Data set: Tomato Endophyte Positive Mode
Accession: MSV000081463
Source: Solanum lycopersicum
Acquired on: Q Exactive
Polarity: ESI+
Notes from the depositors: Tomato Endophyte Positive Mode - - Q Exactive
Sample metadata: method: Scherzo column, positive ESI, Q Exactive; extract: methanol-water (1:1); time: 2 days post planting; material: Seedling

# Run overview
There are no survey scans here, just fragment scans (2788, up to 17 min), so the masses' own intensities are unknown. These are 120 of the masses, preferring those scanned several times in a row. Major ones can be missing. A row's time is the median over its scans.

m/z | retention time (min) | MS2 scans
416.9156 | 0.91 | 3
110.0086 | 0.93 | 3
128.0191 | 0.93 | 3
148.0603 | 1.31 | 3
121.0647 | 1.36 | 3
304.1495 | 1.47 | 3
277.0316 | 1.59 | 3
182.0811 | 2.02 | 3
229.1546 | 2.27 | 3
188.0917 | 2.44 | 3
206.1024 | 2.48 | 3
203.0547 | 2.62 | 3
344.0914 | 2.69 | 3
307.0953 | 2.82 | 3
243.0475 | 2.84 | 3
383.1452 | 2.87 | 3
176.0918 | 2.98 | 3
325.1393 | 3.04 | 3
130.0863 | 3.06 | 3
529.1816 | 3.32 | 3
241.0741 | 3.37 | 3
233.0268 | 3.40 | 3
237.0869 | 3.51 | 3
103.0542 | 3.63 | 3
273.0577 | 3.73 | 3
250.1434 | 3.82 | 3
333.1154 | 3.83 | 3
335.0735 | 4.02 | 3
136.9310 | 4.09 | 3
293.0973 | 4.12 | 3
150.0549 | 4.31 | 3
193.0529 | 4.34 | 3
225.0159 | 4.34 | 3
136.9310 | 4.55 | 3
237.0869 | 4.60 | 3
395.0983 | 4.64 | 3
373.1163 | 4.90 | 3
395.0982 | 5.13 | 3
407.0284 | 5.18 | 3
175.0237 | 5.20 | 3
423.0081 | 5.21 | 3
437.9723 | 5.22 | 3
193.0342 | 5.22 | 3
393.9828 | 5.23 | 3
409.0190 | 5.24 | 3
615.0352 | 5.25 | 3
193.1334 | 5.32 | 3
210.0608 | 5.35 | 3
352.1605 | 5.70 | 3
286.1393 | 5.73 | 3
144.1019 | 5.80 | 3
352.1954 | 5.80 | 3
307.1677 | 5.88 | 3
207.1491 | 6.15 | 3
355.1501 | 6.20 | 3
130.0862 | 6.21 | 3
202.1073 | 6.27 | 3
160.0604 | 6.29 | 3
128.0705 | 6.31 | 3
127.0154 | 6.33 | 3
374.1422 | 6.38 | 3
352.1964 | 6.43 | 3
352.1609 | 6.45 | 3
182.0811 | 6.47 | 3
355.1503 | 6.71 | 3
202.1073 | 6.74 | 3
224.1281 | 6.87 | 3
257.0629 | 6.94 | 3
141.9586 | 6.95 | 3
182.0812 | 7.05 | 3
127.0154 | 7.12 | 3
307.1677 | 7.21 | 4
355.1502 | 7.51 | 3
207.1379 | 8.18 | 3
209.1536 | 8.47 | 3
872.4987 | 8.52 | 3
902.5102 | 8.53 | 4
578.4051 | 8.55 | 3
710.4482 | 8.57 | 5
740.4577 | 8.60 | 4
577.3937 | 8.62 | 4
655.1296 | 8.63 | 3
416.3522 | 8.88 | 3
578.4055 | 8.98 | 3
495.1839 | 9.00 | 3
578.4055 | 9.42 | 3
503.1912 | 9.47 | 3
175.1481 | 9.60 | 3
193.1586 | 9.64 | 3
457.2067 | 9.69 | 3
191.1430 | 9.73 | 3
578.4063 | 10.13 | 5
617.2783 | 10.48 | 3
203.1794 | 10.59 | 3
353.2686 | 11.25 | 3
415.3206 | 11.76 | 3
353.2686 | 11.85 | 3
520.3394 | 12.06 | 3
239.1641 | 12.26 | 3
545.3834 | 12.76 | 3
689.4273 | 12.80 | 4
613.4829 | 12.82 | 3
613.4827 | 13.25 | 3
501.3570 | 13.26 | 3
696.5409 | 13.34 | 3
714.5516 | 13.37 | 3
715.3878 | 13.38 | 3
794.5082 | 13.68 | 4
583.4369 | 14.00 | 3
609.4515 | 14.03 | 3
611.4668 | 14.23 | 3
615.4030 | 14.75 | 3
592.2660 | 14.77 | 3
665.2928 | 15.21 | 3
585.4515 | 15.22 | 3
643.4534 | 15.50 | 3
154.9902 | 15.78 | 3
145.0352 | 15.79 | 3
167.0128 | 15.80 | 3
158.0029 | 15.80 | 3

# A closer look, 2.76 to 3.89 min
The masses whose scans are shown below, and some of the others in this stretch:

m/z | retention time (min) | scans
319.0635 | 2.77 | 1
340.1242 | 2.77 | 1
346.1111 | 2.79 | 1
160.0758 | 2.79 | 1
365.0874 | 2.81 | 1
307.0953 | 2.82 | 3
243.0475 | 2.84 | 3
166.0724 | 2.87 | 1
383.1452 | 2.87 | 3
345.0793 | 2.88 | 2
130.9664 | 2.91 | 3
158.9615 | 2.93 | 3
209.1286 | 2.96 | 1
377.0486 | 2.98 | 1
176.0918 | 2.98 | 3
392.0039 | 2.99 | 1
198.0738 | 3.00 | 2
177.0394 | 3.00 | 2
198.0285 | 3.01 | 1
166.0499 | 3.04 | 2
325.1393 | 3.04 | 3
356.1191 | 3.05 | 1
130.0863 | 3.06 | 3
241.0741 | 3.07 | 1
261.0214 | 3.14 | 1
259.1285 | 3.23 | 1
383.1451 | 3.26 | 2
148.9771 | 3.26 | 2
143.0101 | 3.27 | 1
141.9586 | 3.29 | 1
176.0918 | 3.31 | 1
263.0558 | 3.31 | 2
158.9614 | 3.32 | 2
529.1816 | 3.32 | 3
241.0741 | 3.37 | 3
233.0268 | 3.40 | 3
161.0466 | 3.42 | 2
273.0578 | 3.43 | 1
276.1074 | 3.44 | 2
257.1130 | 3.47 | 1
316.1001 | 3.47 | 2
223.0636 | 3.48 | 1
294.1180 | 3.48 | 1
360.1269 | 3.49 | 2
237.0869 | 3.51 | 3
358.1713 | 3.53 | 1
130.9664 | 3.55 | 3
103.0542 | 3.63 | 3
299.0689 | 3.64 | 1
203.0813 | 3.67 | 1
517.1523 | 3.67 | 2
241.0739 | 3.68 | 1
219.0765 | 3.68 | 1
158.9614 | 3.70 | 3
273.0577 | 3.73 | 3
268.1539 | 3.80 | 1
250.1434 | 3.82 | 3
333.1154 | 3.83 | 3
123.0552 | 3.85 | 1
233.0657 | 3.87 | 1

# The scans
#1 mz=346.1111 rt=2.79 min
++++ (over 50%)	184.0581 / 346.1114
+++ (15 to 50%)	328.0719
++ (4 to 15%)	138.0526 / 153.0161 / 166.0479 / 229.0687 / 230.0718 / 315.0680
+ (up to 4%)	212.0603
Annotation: Ion C12H21NNaO9+, likely [M+Na]+ of C12H21NO9; structure open.
Assigned peaks: 346.1114 = C12H21NNaO9+ precursor | 315.0680 = C11H16NaO9+ | 229.0687 = C8H14NaO6+ | 184.0581 = C6H11NNaO4+ | 166.0479 = C6H9NNaO3+ | 153.0161 = C5H6NaO4+ | 138.0526 = C5H9NNaO2+

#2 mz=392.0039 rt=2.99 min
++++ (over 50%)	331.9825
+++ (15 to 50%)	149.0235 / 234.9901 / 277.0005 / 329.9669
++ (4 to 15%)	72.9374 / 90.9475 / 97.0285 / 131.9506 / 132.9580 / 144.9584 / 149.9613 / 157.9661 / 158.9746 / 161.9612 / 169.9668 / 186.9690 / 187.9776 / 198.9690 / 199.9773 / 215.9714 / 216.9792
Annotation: Likely inorganic or metal-containing ion.

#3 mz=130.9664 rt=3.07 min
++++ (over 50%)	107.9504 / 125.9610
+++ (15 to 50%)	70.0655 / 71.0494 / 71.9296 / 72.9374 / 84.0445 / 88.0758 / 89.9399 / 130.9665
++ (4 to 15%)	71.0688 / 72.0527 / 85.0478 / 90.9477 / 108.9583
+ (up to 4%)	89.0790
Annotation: Likely inorganic or metal-containing ion.

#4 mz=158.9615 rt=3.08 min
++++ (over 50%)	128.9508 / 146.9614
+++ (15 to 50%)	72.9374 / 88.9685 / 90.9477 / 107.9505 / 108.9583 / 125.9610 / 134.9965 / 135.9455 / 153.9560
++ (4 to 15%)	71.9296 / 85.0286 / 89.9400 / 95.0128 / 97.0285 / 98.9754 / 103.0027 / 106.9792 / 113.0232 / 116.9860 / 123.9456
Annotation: Likely salt cluster ion.

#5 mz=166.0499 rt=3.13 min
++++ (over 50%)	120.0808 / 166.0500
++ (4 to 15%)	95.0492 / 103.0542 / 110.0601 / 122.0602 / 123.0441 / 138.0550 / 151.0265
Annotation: Ion C8H8NO3+, likely [M+H]+ of C8H7NO3; structure open.

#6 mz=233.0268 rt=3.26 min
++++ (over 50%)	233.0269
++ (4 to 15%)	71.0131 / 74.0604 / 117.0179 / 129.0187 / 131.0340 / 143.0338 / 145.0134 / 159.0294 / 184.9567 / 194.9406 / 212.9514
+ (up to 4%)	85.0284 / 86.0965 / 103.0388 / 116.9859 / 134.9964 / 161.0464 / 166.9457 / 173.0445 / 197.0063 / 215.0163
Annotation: Precursor loses H2O to 215.0163, 2 H2O to 197.0063. By mass alone: 131.0340 C5H7O4+, 103.0388 C4H7O3+, 71.0131 C3H3O2+.

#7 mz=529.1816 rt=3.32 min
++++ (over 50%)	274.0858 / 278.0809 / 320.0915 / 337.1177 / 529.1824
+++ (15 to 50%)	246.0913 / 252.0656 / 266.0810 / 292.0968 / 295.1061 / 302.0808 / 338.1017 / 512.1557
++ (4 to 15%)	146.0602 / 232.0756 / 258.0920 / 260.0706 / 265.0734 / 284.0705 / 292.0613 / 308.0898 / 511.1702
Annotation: Precursor loses NH3 to 512.1557. Tentative formulas, best first: C26H29N2O10+, score 0.83. Top candidate: [M+H]+ of C26H28N2O10. Assuming C26H29N2O10+: fragment formulas: 512.1557 C26H26NO10+, 511.1702 C26H27N2O9+, 338.1017 C19H16NO5+, 337.1177 C19H17N2O4+, 320.0915 C19H14NO4+, 302.0808 C19H12NO3+, 292.0968 C18H14NO3+, 292.0613 C17H10NO4+, 284.0705 C19H10NO2+, 278.0809 C17H12NO3+, 274.0858 C18H12NO2+, 266.0810 C16H12NO3+, 260.0706 C17H10NO2+, 258.0920 C18H12NO+, 252.0656 C15H10NO3+, 246.0913 C17H12NO+, 232.0756 C16H10NO+, 146.0602 C9H8NO+.

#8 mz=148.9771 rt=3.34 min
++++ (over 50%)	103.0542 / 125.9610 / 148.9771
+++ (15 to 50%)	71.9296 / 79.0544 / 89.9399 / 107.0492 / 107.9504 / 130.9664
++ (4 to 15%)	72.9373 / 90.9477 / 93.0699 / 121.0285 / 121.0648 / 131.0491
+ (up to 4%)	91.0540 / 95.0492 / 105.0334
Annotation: Probably not a sample metabolite as such: iron adduct ion, FeC2H7NO3+.

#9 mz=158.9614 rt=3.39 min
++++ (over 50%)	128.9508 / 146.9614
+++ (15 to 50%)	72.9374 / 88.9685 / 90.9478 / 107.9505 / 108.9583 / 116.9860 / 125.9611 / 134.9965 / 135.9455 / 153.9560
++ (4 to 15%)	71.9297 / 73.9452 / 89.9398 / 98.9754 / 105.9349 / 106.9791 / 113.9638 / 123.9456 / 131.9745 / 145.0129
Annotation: Likely salt cluster ion.

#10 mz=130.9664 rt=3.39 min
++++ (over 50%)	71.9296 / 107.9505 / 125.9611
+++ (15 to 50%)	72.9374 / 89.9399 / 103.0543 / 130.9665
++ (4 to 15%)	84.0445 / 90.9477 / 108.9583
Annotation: Likely inorganic or metal-containing ion.

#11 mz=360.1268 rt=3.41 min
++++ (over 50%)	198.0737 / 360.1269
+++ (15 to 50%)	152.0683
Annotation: Best ion formula, uncertain: C13H23NNaO9+. This ion alone may not settle the call.
Assigned peaks: 360.1269 = C13H23NNaO9+ precursor | 198.0737 = C7H13NNaO4+ | 152.0683 = C6H11NNaO2+

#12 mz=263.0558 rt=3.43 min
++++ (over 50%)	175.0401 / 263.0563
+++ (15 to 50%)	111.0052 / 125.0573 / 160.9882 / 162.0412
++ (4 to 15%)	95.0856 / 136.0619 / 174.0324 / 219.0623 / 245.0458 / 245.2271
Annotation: Best ion formula, uncertain: C8H16NaO6S+.
Assigned peaks: 263.0563 = C8H16NaO6S+ precursor | 245.0458 = C8H14NaO5S+ | 175.0401 = C5H12NaO3S+ | 160.9882 = C3H6NaO4S+ | 125.0573 = C5H10NaO2+ | 111.0052 = C3H4NaO3+ | 95.0856 = C7H11+

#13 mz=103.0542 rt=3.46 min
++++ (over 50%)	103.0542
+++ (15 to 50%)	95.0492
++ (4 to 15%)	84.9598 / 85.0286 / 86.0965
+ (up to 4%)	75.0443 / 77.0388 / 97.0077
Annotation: No annotation.

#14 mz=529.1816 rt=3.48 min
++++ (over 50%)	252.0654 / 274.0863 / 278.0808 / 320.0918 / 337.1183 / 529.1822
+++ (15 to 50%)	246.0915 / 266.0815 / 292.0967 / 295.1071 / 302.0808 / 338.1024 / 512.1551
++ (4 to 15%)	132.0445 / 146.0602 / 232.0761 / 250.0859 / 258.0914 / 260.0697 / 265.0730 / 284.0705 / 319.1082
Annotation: Precursor loses NH3 to 512.1551. Tentative formulas, best first: C26H29N2O10+, score 0.83. Assuming C26H29N2O10+: fragments: 512.1551 C26H26NO10+, 338.1024 C19H16NO5+, 337.1183 C19H17N2O4+, 320.0918 C19H14NO4+, 319.1082 C19H15N2O3+, 302.0808 C19H12NO3+, 295.1071 C17H15N2O3+, 292.0967 C18H14NO3+, 284.0705 C19H10NO2+, 278.0808 C17H12NO3+, 274.0863 C18H12NO2+, 266.0815 C16H12NO3+, 260.0697 C17H10NO2+, 258.0914 C18H12NO+, 252.0654 C15H10NO3+, 250.0859 C16H12NO2+, 246.0915 C17H12NO+, 232.0761 C16H10NO+, 146.0602 C9H8NO+, 132.0445 C8H6NO+.

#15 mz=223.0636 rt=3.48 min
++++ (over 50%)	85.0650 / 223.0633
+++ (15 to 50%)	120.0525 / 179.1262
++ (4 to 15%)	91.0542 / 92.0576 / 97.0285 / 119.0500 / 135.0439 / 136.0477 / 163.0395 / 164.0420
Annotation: Composition C8H15O5S+; not identified further. This ion alone may not settle the call.
Assigned peaks: 223.0633 = C8H15O5S+ precursor | 135.0439 = C8H7O2+ | 119.0500 = C8H7O+ | 97.0285 = C5H5O2+ | 91.0542 = C7H7+ | 85.0650 = C5H9O+

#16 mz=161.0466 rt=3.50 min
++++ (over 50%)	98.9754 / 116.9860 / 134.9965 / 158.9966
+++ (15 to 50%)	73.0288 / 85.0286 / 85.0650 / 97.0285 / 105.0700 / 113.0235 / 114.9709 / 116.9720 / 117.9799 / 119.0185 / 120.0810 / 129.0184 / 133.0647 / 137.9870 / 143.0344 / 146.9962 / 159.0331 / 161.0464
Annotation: By mass alone: 97.0285 C5H5O2+, 85.0650 C5H9O+, 85.0286 C4H5O2+, 73.0288 C3H5O2+.

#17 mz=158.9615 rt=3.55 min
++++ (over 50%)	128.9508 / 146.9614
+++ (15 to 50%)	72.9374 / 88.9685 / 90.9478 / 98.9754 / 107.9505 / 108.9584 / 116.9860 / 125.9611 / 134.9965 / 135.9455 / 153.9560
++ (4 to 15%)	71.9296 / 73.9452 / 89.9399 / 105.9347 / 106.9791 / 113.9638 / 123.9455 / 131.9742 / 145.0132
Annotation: Likely salt cluster ion.

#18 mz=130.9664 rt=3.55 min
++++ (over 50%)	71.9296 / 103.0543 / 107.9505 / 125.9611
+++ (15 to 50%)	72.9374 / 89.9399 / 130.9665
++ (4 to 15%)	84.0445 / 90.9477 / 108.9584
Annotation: Likely inorganic or metal-containing ion.

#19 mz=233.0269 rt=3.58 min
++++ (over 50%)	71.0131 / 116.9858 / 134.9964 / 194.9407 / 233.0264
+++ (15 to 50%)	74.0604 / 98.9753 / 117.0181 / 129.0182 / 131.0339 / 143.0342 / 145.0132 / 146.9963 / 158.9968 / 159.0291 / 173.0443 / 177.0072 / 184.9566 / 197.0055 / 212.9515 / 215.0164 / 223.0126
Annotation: Precursor loses H2O to 215.0164, 2 H2O to 197.0055. By mass alone: 71.0131 C3H3O2+.

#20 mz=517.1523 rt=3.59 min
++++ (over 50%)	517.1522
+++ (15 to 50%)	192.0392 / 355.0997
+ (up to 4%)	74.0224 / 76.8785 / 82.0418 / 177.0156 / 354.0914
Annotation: Tentatively COc1cc(OC2OC(CO)C(O)C(O)C2O)cc(OC)c1OC1OC(CO)C(O)C(O)C1O or a related isomer (C20H30O14, [M+Na]+). Class: Organooxygen compounds.
Assigned peaks: 517.1522 = C20H30NaO14+ precursor | 355.0997 = C14H20NaO9+ | 192.0392 = C8H9NaO4+• | 177.0156 = C7H6NaO4+

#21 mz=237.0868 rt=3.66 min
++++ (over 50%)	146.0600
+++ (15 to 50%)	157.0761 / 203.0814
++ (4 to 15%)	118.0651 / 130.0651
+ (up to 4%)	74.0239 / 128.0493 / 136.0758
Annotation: Ion C11H13N2O4+, likely [M+H]+ of C11H12N2O4; structure open.
Possible structures for C11H12N2O4 [M+H]+ (probability): O=C(O)C1CC2(OO)c3ccccc3NC2N1 22% | NC(CC12OOC1Nc1ccccc12)C(=O)O 11% | Formylkynurenine, NC(CC(=O)c1ccccc1NC=O)C(=O)O 8% | O=C(O)C1CC2c3ccccc3N(O)C2(O)N1 7% | 2-amino-3-[(3S)-3-hydroperoxyindol-3-yl]propanoic acid, NC(CC1(OO)C=Nc2ccccc21)C(=O)O 6% | something else 46%
Assigned peaks: 157.0761 = C10H9N2+ | 146.0600 = C9H8NO+ | 130.0651 = C9H8N+ | 118.0651 = C8H8N+

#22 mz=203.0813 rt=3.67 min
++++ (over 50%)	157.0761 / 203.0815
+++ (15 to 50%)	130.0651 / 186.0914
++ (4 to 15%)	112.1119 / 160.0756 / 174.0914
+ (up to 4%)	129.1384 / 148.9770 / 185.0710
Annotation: Best ion formula, uncertain: C11H11N2O2+. Possibly formed in the source.
Assigned peaks: 203.0815 = C11H11N2O2+ precursor | 160.0756 = C10H10NO+ | 157.0761 = C10H9N2+ | 130.0651 = C9H8N+

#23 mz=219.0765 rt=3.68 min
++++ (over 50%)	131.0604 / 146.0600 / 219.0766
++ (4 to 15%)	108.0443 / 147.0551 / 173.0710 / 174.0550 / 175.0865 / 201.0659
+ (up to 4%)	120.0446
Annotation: Composition C11H11N2O3+; not identified further.
Assigned peaks: 219.0766 = C11H11N2O3+ precursor | 201.0659 = C11H9N2O2+ | 175.0865 = C10H11N2O+ | 174.0550 = C10H8NO2+ | 173.0710 = C10H9N2O+ | 147.0551 = C8H7N2O+ | 146.0600 = C9H8NO+ | 131.0604 = C8H7N2+ | 108.0443 = C6H6NO+

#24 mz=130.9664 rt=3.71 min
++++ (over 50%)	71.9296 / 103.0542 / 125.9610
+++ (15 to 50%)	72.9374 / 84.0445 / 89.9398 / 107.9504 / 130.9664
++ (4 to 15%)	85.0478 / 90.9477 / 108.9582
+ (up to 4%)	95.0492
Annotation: Probably not a sample metabolite as such: iron adduct ion, FeC2H5NO2+.

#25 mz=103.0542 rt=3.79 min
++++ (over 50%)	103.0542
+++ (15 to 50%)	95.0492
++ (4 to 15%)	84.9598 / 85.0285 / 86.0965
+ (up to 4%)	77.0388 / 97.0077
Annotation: By mass alone: 77.0388 C6H5+.

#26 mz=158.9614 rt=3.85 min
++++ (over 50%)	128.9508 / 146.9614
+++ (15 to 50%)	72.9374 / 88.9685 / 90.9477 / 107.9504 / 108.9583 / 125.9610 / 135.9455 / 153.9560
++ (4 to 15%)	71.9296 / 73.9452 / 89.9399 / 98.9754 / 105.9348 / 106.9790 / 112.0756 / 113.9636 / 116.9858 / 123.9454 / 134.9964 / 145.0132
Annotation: Likely salt cluster ion.

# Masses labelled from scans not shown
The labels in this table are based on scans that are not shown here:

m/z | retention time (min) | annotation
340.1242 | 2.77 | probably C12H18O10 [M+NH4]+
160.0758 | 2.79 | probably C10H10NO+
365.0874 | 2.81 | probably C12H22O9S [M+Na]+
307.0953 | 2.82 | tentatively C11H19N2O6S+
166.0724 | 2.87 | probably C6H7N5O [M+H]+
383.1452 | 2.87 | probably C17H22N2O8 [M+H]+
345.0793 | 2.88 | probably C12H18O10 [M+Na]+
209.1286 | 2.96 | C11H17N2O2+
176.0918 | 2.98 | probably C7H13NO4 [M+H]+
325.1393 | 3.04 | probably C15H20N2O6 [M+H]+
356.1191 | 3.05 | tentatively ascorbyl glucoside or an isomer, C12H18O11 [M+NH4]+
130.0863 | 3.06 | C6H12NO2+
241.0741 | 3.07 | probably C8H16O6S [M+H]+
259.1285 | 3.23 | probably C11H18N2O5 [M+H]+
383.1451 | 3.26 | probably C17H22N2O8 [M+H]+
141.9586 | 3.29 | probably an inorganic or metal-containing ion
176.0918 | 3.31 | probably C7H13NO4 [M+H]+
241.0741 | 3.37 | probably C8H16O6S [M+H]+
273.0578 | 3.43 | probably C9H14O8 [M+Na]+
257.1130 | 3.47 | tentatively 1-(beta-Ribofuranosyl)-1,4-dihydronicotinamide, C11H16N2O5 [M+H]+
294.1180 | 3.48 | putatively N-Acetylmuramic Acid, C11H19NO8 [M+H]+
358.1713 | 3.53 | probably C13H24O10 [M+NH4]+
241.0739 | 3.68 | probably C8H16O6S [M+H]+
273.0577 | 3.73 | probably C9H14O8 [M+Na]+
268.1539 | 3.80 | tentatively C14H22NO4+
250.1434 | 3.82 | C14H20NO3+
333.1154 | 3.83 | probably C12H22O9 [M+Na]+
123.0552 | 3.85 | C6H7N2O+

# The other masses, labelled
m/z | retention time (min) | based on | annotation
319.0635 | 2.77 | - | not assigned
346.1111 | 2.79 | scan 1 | probably C12H21NO9 [M+Na]+
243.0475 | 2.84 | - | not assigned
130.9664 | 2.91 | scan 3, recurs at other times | probably an inorganic or metal-containing ion (perhaps background, or a peak's tail)
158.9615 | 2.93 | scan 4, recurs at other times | probably a salt cluster ion (perhaps background, or a peak's tail)
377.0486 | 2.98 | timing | probably [M+K]+ of the molecule that gives 356.1191 (tentatively ascorbyl glucoside or an isomer)
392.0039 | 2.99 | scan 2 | probably an inorganic or metal-containing ion
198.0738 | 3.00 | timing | probably [M+Na]+ of the molecule that gives 176.0918 (C7H13NO4)
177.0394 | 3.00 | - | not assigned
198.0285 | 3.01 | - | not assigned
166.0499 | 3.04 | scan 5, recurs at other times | probably C8H7NO3 [M+H]+ (perhaps background, or a peak's tail)
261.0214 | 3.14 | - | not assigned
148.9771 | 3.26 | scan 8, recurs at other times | probably an iron adduct ion (perhaps background, or a peak's tail)
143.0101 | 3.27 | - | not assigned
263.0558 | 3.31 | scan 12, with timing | probably [M+Na]+ of the molecule that gives 241.0741 (C8H16O6S)
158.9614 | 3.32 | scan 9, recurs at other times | probably a salt cluster ion (perhaps background, or a peak's tail)
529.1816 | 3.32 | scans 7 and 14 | not assigned
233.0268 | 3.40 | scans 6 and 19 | not assigned
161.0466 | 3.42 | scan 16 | not assigned
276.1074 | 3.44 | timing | probably [M+H-H2O]+ of the molecule that gives 294.1180 (putatively N-Acetylmuramic Acid)
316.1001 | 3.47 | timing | probably [M+Na]+ of the molecule that gives 294.1180 (putatively N-Acetylmuramic Acid)
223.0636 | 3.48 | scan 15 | probably C8H15O5S+
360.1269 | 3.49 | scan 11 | tentatively C13H23NNaO9+
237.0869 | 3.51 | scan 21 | probably C11H12N2O4 [M+H]+
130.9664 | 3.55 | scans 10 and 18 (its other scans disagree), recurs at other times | probably an inorganic or metal-containing ion (perhaps background, or a peak's tail)
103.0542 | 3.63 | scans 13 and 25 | not assigned
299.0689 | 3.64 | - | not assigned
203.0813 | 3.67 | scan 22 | tentatively C11H11N2O2+
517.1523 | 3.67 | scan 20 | tentatively COc1cc(OC2OC(CO)C(O)C(O)C2O)cc(OC)c1OC1OC(CO)C(O)C(O)C1O or an isomer, C20H30O14 [M+Na]+
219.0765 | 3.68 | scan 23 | C11H11N2O3+
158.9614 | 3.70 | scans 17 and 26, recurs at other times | probably a salt cluster ion (perhaps background, or a peak's tail)
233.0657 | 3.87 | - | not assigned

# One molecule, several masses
- At 2.98 min, 2 masses probably come from one molecule, C7H13NO4: 176.0918 [M+H]+ and 198.0738 [M+Na]+.
- At 3.05 min, 2 masses probably come from one molecule, tentatively ascorbyl glucoside or an isomer (C12H18O11): 356.1191 [M+NH4]+ and 377.0486 [M+K]+.
- At 3.37 min, 2 masses probably come from one molecule, C8H16O6S: 241.0741 [M+H]+ and 263.0558 [M+Na]+.
- At 3.48 min, 3 masses probably come from one molecule, putatively N-Acetylmuramic Acid (C11H19NO8): 294.1180 [M+H]+, 316.1001 [M+Na]+ and 276.1074 [M+H-H2O]+.